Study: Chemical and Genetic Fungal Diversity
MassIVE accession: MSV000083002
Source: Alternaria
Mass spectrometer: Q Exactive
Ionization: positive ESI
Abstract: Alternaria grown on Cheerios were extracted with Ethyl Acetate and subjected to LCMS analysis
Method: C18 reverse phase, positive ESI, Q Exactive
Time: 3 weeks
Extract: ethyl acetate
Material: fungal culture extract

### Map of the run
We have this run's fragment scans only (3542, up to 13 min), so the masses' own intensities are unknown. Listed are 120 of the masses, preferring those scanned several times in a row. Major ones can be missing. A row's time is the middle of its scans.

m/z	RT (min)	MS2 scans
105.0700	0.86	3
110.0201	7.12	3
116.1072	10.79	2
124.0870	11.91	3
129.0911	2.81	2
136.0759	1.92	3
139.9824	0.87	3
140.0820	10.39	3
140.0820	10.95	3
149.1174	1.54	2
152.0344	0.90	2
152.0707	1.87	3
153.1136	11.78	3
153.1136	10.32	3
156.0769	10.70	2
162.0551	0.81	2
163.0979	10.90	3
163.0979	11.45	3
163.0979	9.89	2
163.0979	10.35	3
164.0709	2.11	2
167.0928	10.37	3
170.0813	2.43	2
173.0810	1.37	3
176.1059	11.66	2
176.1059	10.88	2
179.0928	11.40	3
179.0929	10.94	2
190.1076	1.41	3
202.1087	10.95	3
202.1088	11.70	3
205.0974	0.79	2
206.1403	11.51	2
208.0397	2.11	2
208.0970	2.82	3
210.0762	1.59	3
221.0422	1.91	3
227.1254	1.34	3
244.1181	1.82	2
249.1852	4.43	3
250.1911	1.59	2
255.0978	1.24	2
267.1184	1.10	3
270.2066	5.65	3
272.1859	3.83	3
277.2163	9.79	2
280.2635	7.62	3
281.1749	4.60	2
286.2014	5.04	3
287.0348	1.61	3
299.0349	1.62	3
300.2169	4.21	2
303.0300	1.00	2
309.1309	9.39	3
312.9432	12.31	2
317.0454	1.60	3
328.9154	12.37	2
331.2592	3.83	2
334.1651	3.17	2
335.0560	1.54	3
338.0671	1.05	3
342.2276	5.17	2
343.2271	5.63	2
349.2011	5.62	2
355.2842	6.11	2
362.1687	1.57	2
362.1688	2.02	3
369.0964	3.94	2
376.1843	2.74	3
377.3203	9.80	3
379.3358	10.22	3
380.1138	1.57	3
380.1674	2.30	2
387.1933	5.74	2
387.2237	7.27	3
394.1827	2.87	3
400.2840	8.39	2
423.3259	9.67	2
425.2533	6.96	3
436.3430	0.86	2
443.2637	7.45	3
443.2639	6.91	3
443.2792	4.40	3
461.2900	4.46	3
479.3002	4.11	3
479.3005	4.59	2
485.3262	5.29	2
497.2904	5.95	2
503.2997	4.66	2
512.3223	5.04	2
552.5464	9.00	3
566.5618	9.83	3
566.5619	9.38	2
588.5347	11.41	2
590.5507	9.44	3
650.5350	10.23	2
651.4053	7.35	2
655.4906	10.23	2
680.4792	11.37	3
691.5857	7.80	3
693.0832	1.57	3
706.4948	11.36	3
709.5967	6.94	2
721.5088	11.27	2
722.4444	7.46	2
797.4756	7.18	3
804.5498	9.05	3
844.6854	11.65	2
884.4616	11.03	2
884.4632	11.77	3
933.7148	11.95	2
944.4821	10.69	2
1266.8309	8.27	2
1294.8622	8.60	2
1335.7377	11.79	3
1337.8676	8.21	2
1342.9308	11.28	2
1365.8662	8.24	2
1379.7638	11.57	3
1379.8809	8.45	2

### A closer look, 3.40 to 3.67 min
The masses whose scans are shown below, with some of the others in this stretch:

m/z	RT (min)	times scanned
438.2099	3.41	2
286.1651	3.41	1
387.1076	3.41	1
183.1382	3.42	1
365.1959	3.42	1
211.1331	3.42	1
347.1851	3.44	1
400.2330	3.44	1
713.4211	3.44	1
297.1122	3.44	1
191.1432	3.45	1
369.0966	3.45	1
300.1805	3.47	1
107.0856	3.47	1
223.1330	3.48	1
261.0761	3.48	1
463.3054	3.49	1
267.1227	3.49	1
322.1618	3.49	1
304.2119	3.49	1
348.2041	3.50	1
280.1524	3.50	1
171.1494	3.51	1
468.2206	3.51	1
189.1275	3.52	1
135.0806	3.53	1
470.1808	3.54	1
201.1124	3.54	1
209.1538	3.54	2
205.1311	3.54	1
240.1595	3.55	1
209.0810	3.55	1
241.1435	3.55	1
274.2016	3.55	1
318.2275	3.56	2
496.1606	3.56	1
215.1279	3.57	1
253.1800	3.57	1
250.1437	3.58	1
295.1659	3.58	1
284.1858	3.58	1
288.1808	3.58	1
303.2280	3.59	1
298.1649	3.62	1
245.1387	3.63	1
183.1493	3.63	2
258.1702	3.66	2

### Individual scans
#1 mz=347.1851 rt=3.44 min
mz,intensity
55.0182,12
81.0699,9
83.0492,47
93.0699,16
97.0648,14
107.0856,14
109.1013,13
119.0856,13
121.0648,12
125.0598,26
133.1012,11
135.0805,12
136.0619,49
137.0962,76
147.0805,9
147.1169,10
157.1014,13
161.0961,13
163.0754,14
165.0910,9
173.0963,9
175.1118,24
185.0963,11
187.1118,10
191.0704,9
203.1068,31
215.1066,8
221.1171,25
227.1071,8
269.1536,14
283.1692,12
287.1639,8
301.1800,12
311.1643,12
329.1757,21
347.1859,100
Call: Ion formula C20H27O5+; adduct and structure open. Confidence 1.00.
Annotated peaks: 55.0182: C3H3O+; 81.0699: C6H9+; 83.0492: C5H7O+; 93.0699: C7H9+; 97.0648: C6H9O+; 107.0856: C8H11+; 109.1013: C8H13+; 119.0856: C9H11+; 121.0648: C8H9O+; 125.0598: C7H9O2+; 133.1012: C10H13+; 135.0805: C9H11O+; 137.0962: C9H13O+; 147.0805: C10H11O+; 147.1169: C11H15+; 157.1014: C12H13+; 161.0961: C11H13O+; 163.0754: C10H11O2+; 165.0910: C10H13O2+; 173.0963: C12H13O+; 175.1118: C12H15O+; 185.0963: C13H13O+; 187.1118: C13H15O+; 191.0704: C11H11O3+; 203.1068: C13H15O2+; 215.1066: C14H15O2+; 221.1171: C13H17O3+; 227.1071: C15H15O2+; 269.1536: C18H21O2+ loss of C2H6O3; 283.1692: C19H23O2+ loss of CH2O2 + H2O; 287.1639: C18H23O3+ loss of C2H4O2; 301.1800: C19H25O3+ loss of CH2O2; 311.1643: C20H23O3+ loss of 2 H2O; 329.1757: C20H25O4+ loss of H2O; 347.1859: precursor

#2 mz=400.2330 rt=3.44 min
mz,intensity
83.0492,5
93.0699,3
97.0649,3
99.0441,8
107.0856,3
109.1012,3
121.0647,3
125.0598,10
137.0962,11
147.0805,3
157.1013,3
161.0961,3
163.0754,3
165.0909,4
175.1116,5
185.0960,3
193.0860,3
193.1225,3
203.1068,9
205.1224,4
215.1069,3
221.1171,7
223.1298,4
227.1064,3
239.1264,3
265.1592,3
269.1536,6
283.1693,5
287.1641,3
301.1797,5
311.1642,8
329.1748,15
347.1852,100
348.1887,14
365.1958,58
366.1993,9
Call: Likely formula C20H30O7 ([M+NH4]+, ion C20H34NO7+). Confidence 0.99.
Annotated peaks: 83.0492: C5H7O+; 99.0441: C5H7O2+; 125.0598: C7H9O2+; 137.0962: C9H13O+; 175.1116: C12H15O+; 203.1068: C13H15O2+; 221.1171: C13H17O3+; 269.1536: C18H21O2+; 283.1693: C19H23O2+; 301.1797: C19H25O3+; 311.1642: C20H23O3+; 329.1748: C20H25O4+; 347.1852: C20H27O5+ loss of 2 H2O + NH3; 365.1958: C20H29O6+ loss of H2O + NH3

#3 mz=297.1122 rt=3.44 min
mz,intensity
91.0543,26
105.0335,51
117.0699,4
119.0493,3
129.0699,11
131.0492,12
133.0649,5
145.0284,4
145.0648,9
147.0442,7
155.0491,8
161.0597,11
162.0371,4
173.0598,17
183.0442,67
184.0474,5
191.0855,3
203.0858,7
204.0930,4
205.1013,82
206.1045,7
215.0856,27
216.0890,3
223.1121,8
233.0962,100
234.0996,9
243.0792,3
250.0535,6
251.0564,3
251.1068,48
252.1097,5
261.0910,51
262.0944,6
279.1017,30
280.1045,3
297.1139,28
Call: Ion formula C18H17O4+; adduct and structure open. Confidence 1.00.
Annotated peaks: 91.0543: C7H7+; 105.0335: C7H5O+; 117.0699: C9H9+; 129.0699: C10H9+; 131.0492: C9H7O+; 133.0649: C9H9O+; 145.0284: C9H5O2+; 145.0648: C10H9O+; 147.0442: C9H7O2+; 155.0491: C11H7O+; 161.0597: C10H9O2+; 173.0598: C11H9O2+; 183.0442: C12H7O2+; 203.0858: C16H11+ loss of C2H6O4; 205.1013: C16H13+ loss of C2H4O4; 215.0856: C17H11+; 223.1121: C16H15O+ loss of C2H2O3; 233.0962: C17H13O+ loss of CH2O2 + H2O; 251.1068: C17H15O2+ loss of CH2O2; 261.0910: C18H13O2+ loss of 2 H2O; 279.1017: C18H15O3+ loss of H2O; 297.1139: precursor

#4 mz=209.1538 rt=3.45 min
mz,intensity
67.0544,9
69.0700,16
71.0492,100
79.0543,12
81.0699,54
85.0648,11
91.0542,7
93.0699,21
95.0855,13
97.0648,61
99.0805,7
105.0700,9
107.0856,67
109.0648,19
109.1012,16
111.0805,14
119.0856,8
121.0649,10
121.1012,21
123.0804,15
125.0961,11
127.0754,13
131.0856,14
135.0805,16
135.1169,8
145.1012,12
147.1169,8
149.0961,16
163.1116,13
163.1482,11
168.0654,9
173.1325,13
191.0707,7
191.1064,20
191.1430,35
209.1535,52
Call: Ion formula C13H21O2+; adduct and structure open. Confidence 1.00.
Annotated peaks: 67.0544: C5H7+; 69.0700: C5H9+; 71.0492: C4H7O+; 79.0543: C6H7+; 81.0699: C6H9+; 85.0648: C5H9O+; 91.0542: C7H7+; 93.0699: C7H9+; 95.0855: C7H11+; 97.0648: C6H9O+; 99.0805: C6H11O+; 105.0700: C8H9+; 107.0856: C8H11+; 109.0648: C7H9O+; 109.1012: C8H13+; 111.0805: C7H11O+ loss of C6H10O; 119.0856: C9H11+ loss of C4H10O2; 121.0649: C8H9O+ loss of C5H12O; 123.0804: C8H11O+ loss of C5H10O; 125.0961: C8H13O+ loss of C5H8O; 127.0754: C7H11O2+ loss of C6H10; 131.0856: C10H11+; 135.0805: C9H11O+ loss of C4H10O; 135.1169: C10H15+ loss of C3H6O2; 145.1012: C11H13+; 147.1169: C11H15+ loss of C2H6O2; 149.0961: C10H13O+ loss of C3H8O; 163.1116: C11H15O+ loss of C2H6O; 163.1482: C12H19+ loss of CH2O2; 173.1325: C13H17+ loss of 2 H2O; 191.1430: C13H19O+ loss of H2O; 209.1535: precursor

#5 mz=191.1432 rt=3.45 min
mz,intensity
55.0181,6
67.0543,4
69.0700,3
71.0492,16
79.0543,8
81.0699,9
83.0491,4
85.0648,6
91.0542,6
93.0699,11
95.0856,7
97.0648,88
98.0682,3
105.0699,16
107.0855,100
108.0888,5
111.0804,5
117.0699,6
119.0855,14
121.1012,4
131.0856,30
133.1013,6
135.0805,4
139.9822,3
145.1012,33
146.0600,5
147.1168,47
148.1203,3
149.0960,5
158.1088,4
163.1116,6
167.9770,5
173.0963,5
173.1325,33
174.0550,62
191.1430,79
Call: Ion formula C13H19O+; adduct and structure open. Confidence 1.00.
Annotated peaks: 55.0181: C3H3O+; 67.0543: C5H7+; 71.0492: C4H7O+; 79.0543: C6H7+; 81.0699: C6H9+; 85.0648: C5H9O+; 91.0542: C7H7+; 93.0699: C7H9+ loss of C6H10O; 95.0856: C7H11+ loss of C6H8O; 97.0648: C6H9O+ loss of C7H10; 105.0699: C8H9+ loss of C5H10O; 107.0855: C8H11+ loss of C5H8O; 111.0804: C7H11O+ loss of C6H8; 117.0699: C9H9+ loss of C4H10O; 119.0855: C9H11+ loss of C4H8O; 131.0856: C10H11+ loss of C3H8O; 133.1013: C10H13+ loss of C3H6O; 135.0805: C9H11O+ loss of C4H8; 145.1012: C11H13+ loss of C2H6O; 147.1168: C11H15+ loss of C2H4O; 149.0960: C10H13O+ loss of C3H6; 163.1116: C11H15O+ loss of C2H4; 173.1325: C13H17+ loss of H2O; 191.1430: precursor

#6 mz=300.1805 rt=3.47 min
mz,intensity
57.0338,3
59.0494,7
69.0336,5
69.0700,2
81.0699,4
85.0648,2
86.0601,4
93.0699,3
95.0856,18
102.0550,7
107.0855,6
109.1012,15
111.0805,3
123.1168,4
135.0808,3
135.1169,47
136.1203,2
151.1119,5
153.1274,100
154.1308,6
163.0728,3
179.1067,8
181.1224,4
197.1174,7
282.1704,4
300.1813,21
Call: Ion formula C15H26NO5+; adduct and structure open. Confidence 1.00.
Annotated peaks: 59.0494: C3H7O+; 69.0336: C4H5O+; 86.0601: C4H8NO+; 95.0856: C7H11+; 102.0550: C4H8NO2+; 107.0855: C8H11+; 109.1012: C8H13+; 135.1169: C10H15+; 151.1119: C10H15O+; 153.1274: C10H17O+; 179.1067: C11H15O2+; 197.1174: C11H17O3+; 282.1704: C15H24NO4+ loss of H2O; 300.1813: precursor

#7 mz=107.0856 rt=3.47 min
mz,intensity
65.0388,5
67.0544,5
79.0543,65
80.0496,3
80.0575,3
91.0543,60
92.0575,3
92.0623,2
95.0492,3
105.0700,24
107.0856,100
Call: Ion formula C8H11+; adduct and structure open. Confidence 1.00.
Annotated peaks: 65.0388: C5H5+ loss of C3H6; 67.0544: C5H7+ loss of C3H4; 79.0543: C6H7+ loss of C2H4; 91.0543: C7H7+ loss of CH4; 107.0856: precursor

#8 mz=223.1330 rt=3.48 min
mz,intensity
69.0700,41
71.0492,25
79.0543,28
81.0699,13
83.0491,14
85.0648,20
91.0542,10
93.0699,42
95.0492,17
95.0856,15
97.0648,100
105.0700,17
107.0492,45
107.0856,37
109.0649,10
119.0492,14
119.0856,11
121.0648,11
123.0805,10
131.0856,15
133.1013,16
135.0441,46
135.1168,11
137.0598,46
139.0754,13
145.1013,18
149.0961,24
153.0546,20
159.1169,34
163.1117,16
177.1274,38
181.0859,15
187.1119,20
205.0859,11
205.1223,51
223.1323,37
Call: Ion formula C13H19O3+; adduct and structure open. Confidence 1.00.
Annotated peaks: 69.0700: C5H9+; 71.0492: C4H7O+; 79.0543: C6H7+; 81.0699: C6H9+; 83.0491: C5H7O+; 85.0648: C5H9O+; 91.0542: C7H7+; 93.0699: C7H9+; 95.0492: C6H7O+; 95.0856: C7H11+; 97.0648: C6H9O+; 105.0700: C8H9+; 107.0492: C7H7O+; 107.0856: C8H11+; 109.0649: C7H9O+; 119.0492: C8H7O+; 119.0856: C9H11+; 121.0648: C8H9O+; 123.0805: C8H11O+; 131.0856: C10H11+ loss of C3H8O3; 133.1013: C10H13+ loss of C3H6O3; 135.0441: C8H7O2+ loss of C5H12O; 135.1168: C10H15+ loss of C3H4O3; 137.0598: C8H9O2+ loss of C5H10O; 139.0754: C8H11O2+ loss of C5H8O; 145.1013: C11H13+ loss of C2H6O3; 149.0961: C10H13O+ loss of C3H6O2; 153.0546: C8H9O3+ loss of C5H10; 159.1169: C12H15+ loss of CH2O2 + H2O; 163.1117: C11H15O+ loss of C2H4O2; 177.1274: C12H17O+ loss of CH2O2; 181.0859: C10H13O3+ loss of C3H6; 187.1119: C13H15O+ loss of 2 H2O; 205.1223: C13H17O2+ loss of H2O; 223.1323: precursor

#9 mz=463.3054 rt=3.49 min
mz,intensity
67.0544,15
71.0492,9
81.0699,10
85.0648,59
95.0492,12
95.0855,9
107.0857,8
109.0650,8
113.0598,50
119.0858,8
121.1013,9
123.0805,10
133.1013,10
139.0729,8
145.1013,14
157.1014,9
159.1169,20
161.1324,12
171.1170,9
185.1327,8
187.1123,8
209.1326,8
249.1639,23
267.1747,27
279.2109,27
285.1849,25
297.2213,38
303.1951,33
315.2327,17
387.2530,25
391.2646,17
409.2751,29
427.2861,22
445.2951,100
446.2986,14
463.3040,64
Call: Ion formula C27H43O6+; adduct and structure open. Confidence 1.00.
Annotated peaks: 67.0544: C5H7+; 71.0492: C4H7O+; 81.0699: C6H9+; 85.0648: C5H9O+; 95.0492: C6H7O+; 95.0855: C7H11+; 107.0857: C8H11+; 109.0650: C7H9O+; 113.0598: C6H9O2+; 119.0858: C9H11+; 123.0805: C8H11O+; 133.1013: C10H13+; 145.1013: C11H13+; 157.1014: C12H13+; 159.1169: C12H15+; 161.1324: C12H17+; 171.1170: C13H15+; 185.1327: C14H17+; 187.1123: C13H15O+; 209.1326: C16H17+; 249.1639: C19H21+; 285.1849: C19H25O2+; 297.2213: C21H29O+; 303.1951: C19H27O3+; 315.2327: C21H31O2+; 387.2530: C24H35O4+ loss of C3H8O2; 391.2646: C27H35O2+; 409.2751: C27H37O3+ loss of 3 H2O; 427.2861: C27H39O4+ loss of 2 H2O; 445.2951: C27H41O5+ loss of H2O; 463.3040: precursor

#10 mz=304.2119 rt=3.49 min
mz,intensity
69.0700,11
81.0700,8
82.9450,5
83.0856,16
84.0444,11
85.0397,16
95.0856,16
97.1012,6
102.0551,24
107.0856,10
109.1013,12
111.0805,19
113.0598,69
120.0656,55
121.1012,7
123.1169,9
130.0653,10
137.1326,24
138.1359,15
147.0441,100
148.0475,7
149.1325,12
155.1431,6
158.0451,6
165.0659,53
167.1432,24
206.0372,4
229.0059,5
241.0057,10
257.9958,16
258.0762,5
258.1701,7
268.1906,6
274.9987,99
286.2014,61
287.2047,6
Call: Ion formula probably C15H30NO5+. Confidence 0.82.
Chance of each structure for C15H29NO5 [M+H]+: 4-hydroxy-2-(3-hydroxyundecanoylamino)butanoic acid, CCCCCCCCC(O)CC(=O)NC(CCO)C(=O)O (in silico): 5%; CCCCCCCCC(O)CC(=O)NC(C(=O)O)C(C)O (in silico): 5%; CC(O)CCCCCCCCC(=O)NC(C(=O)O)C(C)O (in silico): 5%; none of these: 85%
Annotated peaks: 69.0700: C5H9+; 81.0700: C6H9+; 83.0856: C6H11+; 84.0444: C4H6NO+; 95.0856: C7H11+; 97.1012: C7H13+; 102.0551: C4H8NO2+; 107.0856: C8H11+; 109.1013: C8H13+; 111.0805: C7H11O+; 113.0598: C6H9O2+; 120.0656: C4H10NO3+; 130.0653: C9H8N+; 137.1326: C10H17+; 147.0441: C9H7O2+; 149.1325: C11H17+; 155.1431: C10H19O+; 158.0451: C6H8NO4+; 167.1432: C11H19O+; 258.1701: C13H24NO4+ loss of C2H6O; 268.1906: C15H26NO3+ loss of 2 H2O; 286.2014: C15H28NO4+ loss of H2O

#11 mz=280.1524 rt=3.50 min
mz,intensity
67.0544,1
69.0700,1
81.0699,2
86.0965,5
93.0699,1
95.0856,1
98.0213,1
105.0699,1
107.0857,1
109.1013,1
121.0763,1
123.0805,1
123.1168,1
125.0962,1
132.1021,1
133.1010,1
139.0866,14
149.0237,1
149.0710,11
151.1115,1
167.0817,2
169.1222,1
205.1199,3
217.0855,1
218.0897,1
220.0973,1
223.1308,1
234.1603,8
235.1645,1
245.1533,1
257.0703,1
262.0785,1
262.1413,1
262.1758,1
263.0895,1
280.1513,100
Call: Ion formula probably C13H23NNaO4+. This ion alone may not settle the call.

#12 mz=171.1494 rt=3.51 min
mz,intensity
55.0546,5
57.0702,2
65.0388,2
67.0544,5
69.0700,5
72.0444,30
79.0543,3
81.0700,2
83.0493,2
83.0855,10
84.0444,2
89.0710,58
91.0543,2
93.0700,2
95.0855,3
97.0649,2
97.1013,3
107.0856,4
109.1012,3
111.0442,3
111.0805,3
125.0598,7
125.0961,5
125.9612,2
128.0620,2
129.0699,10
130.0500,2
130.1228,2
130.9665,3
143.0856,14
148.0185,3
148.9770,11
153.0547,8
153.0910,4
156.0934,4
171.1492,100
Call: Likely formula C9H18N2O ([M+H]+, ion C9H19N2O+). Confidence 0.94.
Annotated peaks: 55.0546: C4H7+; 67.0544: C5H7+; 69.0700: C5H9+; 72.0444: C3H6NO+ loss of C6H13N; 79.0543: C6H7+; 81.0700: C6H9+ loss of C3H10N2O; 83.0493: C5H7O+ loss of C4H12N2; 83.0855: C6H11+ loss of C3H8N2O; 89.0710: C3H9N2O+ loss of C6H10; 93.0700: C7H9+; 95.0855: C7H11+ loss of C2H8N2O; 97.0649: C6H9O+ loss of C3H10N2; 97.1013: C7H13+ loss of C2H6N2O; 107.0856: C8H11+; 109.1012: C8H13+ loss of CH6N2O; 111.0805: C7H11O+ loss of C2H8N2; 125.0961: C8H13O+ loss of CH6N2; 171.1492: precursor

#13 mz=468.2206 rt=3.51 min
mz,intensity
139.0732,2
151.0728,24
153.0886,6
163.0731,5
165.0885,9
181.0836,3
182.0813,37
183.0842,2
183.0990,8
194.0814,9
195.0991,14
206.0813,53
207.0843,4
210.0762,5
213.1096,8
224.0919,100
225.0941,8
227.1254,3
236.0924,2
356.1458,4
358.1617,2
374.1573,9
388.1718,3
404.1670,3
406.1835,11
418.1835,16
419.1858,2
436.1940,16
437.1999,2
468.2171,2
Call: Ranked ion formulas (unconfirmed): C21H35NNaO9+ 0.20. Neutral losses: CH4O to 436.1940.

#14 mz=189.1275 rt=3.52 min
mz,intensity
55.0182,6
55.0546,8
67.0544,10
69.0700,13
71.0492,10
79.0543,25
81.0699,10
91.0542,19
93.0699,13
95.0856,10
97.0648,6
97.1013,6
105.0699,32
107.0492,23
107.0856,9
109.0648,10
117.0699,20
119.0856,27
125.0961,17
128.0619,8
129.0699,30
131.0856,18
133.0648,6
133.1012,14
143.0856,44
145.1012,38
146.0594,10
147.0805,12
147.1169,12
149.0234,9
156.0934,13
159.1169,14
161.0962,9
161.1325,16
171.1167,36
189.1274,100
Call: Ion formula C13H17O+; adduct and structure open. Confidence 1.00.
Annotated peaks: 55.0182: C3H3O+; 55.0546: C4H7+; 67.0544: C5H7+; 69.0700: C5H9+; 71.0492: C4H7O+; 79.0543: C6H7+; 81.0699: C6H9+; 91.0542: C7H7+ loss of C6H10O; 93.0699: C7H9+ loss of C6H8O; 95.0856: C7H11+ loss of C6H6O; 97.0648: C6H9O+ loss of C7H8; 97.1013: C7H13+ loss of C6H4O; 105.0699: C8H9+ loss of C5H8O; 107.0492: C7H7O+ loss of C6H10; 107.0856: C8H11+ loss of C5H6O; 109.0648: C7H9O+ loss of C6H8; 117.0699: C9H9+ loss of C4H8O; 119.0856: C9H11+ loss of C4H6O; 125.0961: C8H13O+ loss of C5H4; 128.0619: C10H8+•; 129.0699: C10H9+ loss of C3H8O; 131.0856: C10H11+ loss of C3H6O; 133.0648: C9H9O+ loss of C4H8; 133.1012: C10H13+ loss of C3H4O; 143.0856: C11H11+ loss of C2H6O; 145.1012: C11H13+ loss of C2H4O; 147.0805: C10H11O+ loss of C3H6; 147.1169: C11H15+ loss of C2H2O; 156.0934: C12H12+•; 159.1169: C12H15+ loss of CH2O; 161.0962: C11H13O+ loss of C2H4; 161.1325: C12H17+ loss of CO; 171.1167: C13H15+ loss of H2O; 189.1274: precursor

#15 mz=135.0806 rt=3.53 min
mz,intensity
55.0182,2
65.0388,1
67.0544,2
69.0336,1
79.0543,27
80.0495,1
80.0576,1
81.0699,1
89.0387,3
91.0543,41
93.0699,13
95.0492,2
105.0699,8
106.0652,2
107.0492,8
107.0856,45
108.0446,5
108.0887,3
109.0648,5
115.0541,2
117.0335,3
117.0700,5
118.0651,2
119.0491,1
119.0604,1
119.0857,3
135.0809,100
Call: Ion formula C9H11O+; adduct and structure open. May be an in-source fragment. Confidence 1.00.
Annotated peaks: 55.0182: C3H3O+ loss of C6H8; 67.0544: C5H7+ loss of C4H4O; 79.0543: C6H7+ loss of C3H4O; 89.0387: C7H5+ loss of C2H6O; 91.0543: C7H7+ loss of C2H4O; 93.0699: C7H9+ loss of C2H2O; 95.0492: C6H7O+ loss of C3H4; 105.0699: C8H9+ loss of CH2O; 107.0492: C7H7O+ loss of C2H4; 107.0856: C8H11+ loss of CO; 109.0648: C7H9O+ loss of C2H2; 117.0700: C9H9+ loss of H2O; 135.0809: precursor

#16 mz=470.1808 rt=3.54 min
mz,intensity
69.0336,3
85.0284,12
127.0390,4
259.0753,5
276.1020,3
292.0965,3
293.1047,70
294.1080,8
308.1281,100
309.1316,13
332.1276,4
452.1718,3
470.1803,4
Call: Ion formula C25H28NO8+; adduct and structure open. Confidence 0.96.
Annotated peaks: 85.0284: C4H5O2+; 127.0390: C6H7O3+; 259.0753: C18H11O2+; 293.1047: C18H15NO3+•; 308.1281: C19H18NO3+; 332.1276: C21H18NO3+; 470.1803: precursor

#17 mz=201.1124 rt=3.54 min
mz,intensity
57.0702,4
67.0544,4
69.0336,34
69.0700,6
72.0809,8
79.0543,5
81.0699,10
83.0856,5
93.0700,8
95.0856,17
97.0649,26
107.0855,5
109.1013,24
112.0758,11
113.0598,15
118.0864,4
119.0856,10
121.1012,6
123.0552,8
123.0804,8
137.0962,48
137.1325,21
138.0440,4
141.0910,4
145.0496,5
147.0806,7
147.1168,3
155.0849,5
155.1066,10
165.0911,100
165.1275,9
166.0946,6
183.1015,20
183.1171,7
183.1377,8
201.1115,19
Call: Ion formula C10H17O4+; adduct and structure open. Confidence 1.00.
Annotated peaks: 57.0702: C4H9+; 67.0544: C5H7+; 69.0336: C4H5O+; 69.0700: C5H9+; 79.0543: C6H7+; 81.0699: C6H9+; 83.0856: C6H11+; 93.0700: C7H9+; 95.0856: C7H11+; 97.0649: C6H9O+; 107.0855: C8H11+ loss of C2H6O4; 109.1013: C8H13+ loss of C2H4O4; 113.0598: C6H9O2+ loss of C4H8O2; 119.0856: C9H11+; 123.0804: C8H11O+ loss of C2H6O3; 137.0962: C9H13O+ loss of CH2O2 + H2O; 145.0496: C6H9O4+ loss of C4H8; 147.0806: C10H11O+ loss of 3 H2O; 155.1066: C9H15O2+ loss of CH2O2; 165.0911: C10H13O2+ loss of 2 H2O; 183.1015: C10H15O3+ loss of H2O; 201.1115: precursor

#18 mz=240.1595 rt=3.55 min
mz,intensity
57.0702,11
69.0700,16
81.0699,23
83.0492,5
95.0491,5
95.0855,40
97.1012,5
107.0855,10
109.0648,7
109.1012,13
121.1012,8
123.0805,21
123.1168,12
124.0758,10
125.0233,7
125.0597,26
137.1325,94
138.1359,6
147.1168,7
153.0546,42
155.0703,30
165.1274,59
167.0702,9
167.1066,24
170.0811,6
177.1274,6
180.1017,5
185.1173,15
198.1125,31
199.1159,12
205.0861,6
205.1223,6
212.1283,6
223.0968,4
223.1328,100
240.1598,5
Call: Ion formula probably C13H22NO3+. Confidence 0.78.
Annotated peaks: 57.0702: C4H9+; 69.0700: C5H9+; 81.0699: C6H9+; 83.0492: C5H7O+; 95.0491: C6H7O+; 95.0855: C7H11+; 97.1012: C7H13+; 107.0855: C8H11+; 109.0648: C7H9O+; 109.1012: C8H13+; 123.0805: C8H11O+; 124.0758: C7H10NO+; 125.0233: C6H5O3+; 125.0597: C7H9O2+; 137.1325: C10H17+; 147.1168: C11H15+ loss of C2H7NO3; 153.0546: C8H9O3+ loss of C5H13N; 155.0703: C8H11O3+ loss of C5H11N; 165.1274: C11H17O+ loss of C2H5NO2; 167.0702: C9H11O3+ loss of C4H11N; 167.1066: C10H15O2+ loss of C3H7NO; 170.0811: C8H12NO3+ loss of C5H10; 177.1274: C12H17O+ loss of CH5NO2; 180.1017: C10H14NO2+ loss of C3H8O; 185.1173: C10H17O3+ loss of C3H5N; 198.1125: C10H16NO3+ loss of C3H6; 205.1223: C13H17O2+ loss of H2O + NH3; 212.1283: C11H18NO3+ loss of C2H4; 223.1328: C13H19O3+ loss of NH3; 240.1598: precursor

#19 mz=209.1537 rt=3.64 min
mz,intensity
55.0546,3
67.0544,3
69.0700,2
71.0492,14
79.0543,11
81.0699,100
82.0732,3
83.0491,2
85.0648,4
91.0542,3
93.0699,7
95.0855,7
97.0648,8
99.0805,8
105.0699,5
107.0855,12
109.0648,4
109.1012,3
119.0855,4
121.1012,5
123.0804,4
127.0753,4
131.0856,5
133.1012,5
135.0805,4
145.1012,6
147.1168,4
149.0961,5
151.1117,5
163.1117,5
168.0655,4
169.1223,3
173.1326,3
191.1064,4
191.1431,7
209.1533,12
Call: Ion formula C13H21O2+; adduct and structure open. Confidence 1.00.
Annotated peaks: 71.0492: C4H7O+; 79.0543: C6H7+; 81.0699: C6H9+; 85.0648: C5H9O+; 93.0699: C7H9+; 95.0855: C7H11+; 97.0648: C6H9O+; 99.0805: C6H11O+; 105.0699: C8H9+; 107.0855: C8H11+; 131.0856: C10H11+; 133.1012: C10H13+ loss of C3H8O2; 135.0805: C9H11O+ loss of C4H10O; 145.1012: C11H13+; 149.0961: C10H13O+ loss of C3H8O; 151.1117: C10H15O+ loss of C3H6O; 163.1117: C11H15O+ loss of C2H6O; 191.1431: C13H19O+ loss of H2O; 209.1533: precursor

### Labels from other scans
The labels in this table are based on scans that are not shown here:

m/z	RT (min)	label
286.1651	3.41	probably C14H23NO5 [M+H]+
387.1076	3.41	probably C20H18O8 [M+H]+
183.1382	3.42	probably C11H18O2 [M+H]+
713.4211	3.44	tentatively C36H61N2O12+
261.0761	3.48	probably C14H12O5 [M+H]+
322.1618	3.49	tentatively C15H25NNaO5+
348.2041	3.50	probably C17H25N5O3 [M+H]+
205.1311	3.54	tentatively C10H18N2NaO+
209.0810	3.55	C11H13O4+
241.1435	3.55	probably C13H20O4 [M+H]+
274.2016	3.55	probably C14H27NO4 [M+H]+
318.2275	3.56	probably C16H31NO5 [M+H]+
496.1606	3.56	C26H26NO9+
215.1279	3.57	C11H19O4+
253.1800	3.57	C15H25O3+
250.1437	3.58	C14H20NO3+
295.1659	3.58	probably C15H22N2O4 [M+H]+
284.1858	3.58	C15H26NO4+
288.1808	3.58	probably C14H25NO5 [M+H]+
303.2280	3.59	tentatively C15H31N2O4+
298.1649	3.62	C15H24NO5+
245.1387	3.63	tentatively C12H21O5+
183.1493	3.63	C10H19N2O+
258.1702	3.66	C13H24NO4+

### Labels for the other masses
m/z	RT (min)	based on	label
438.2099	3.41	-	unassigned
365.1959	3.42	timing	probably [M+H-H2O]+ of the molecule that gives 400.2330 (C20H30O7)
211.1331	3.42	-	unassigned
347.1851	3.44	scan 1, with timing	probably [M+H-2H2O]+ of the molecule that gives 400.2330 (C20H30O7)
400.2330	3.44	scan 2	probably C20H30O7 [M+NH4]+
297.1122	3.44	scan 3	C18H17O4+
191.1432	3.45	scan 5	C13H19O+
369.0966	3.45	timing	probably [M+H-H2O]+ of the molecule that gives 387.1076 (C20H18O8)
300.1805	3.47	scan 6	C15H26NO5+
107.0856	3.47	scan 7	C8H11+
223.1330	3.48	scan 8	C13H19O3+
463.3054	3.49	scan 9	C27H43O6+
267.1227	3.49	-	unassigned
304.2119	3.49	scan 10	tentatively C15H30NO5+
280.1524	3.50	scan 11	tentatively C13H23NNaO4+
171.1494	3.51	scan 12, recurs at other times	probably C9H18N2O [M+H]+ (perhaps background, or a peak's tail)
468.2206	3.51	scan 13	unassigned
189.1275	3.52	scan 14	C13H17O+
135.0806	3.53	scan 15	C9H11O+
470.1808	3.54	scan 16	C25H28NO8+
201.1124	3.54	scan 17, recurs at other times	C10H17O4+ (perhaps background, or a peak's tail)
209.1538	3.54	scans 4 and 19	C13H21O2+
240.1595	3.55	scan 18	tentatively C13H22NO3+

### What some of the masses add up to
- At 3.41 min, 2 masses probably come from one molecule, C20H18O8: 387.1076 [M+H]+ and 369.0966 [M+H-H2O]+.
- At 3.44 min, 3 masses probably come from one molecule, C20H30O7: 400.2330 [M+NH4]+, 365.1959 [M+H-H2O]+ and 347.1851 [M+H-2H2O]+.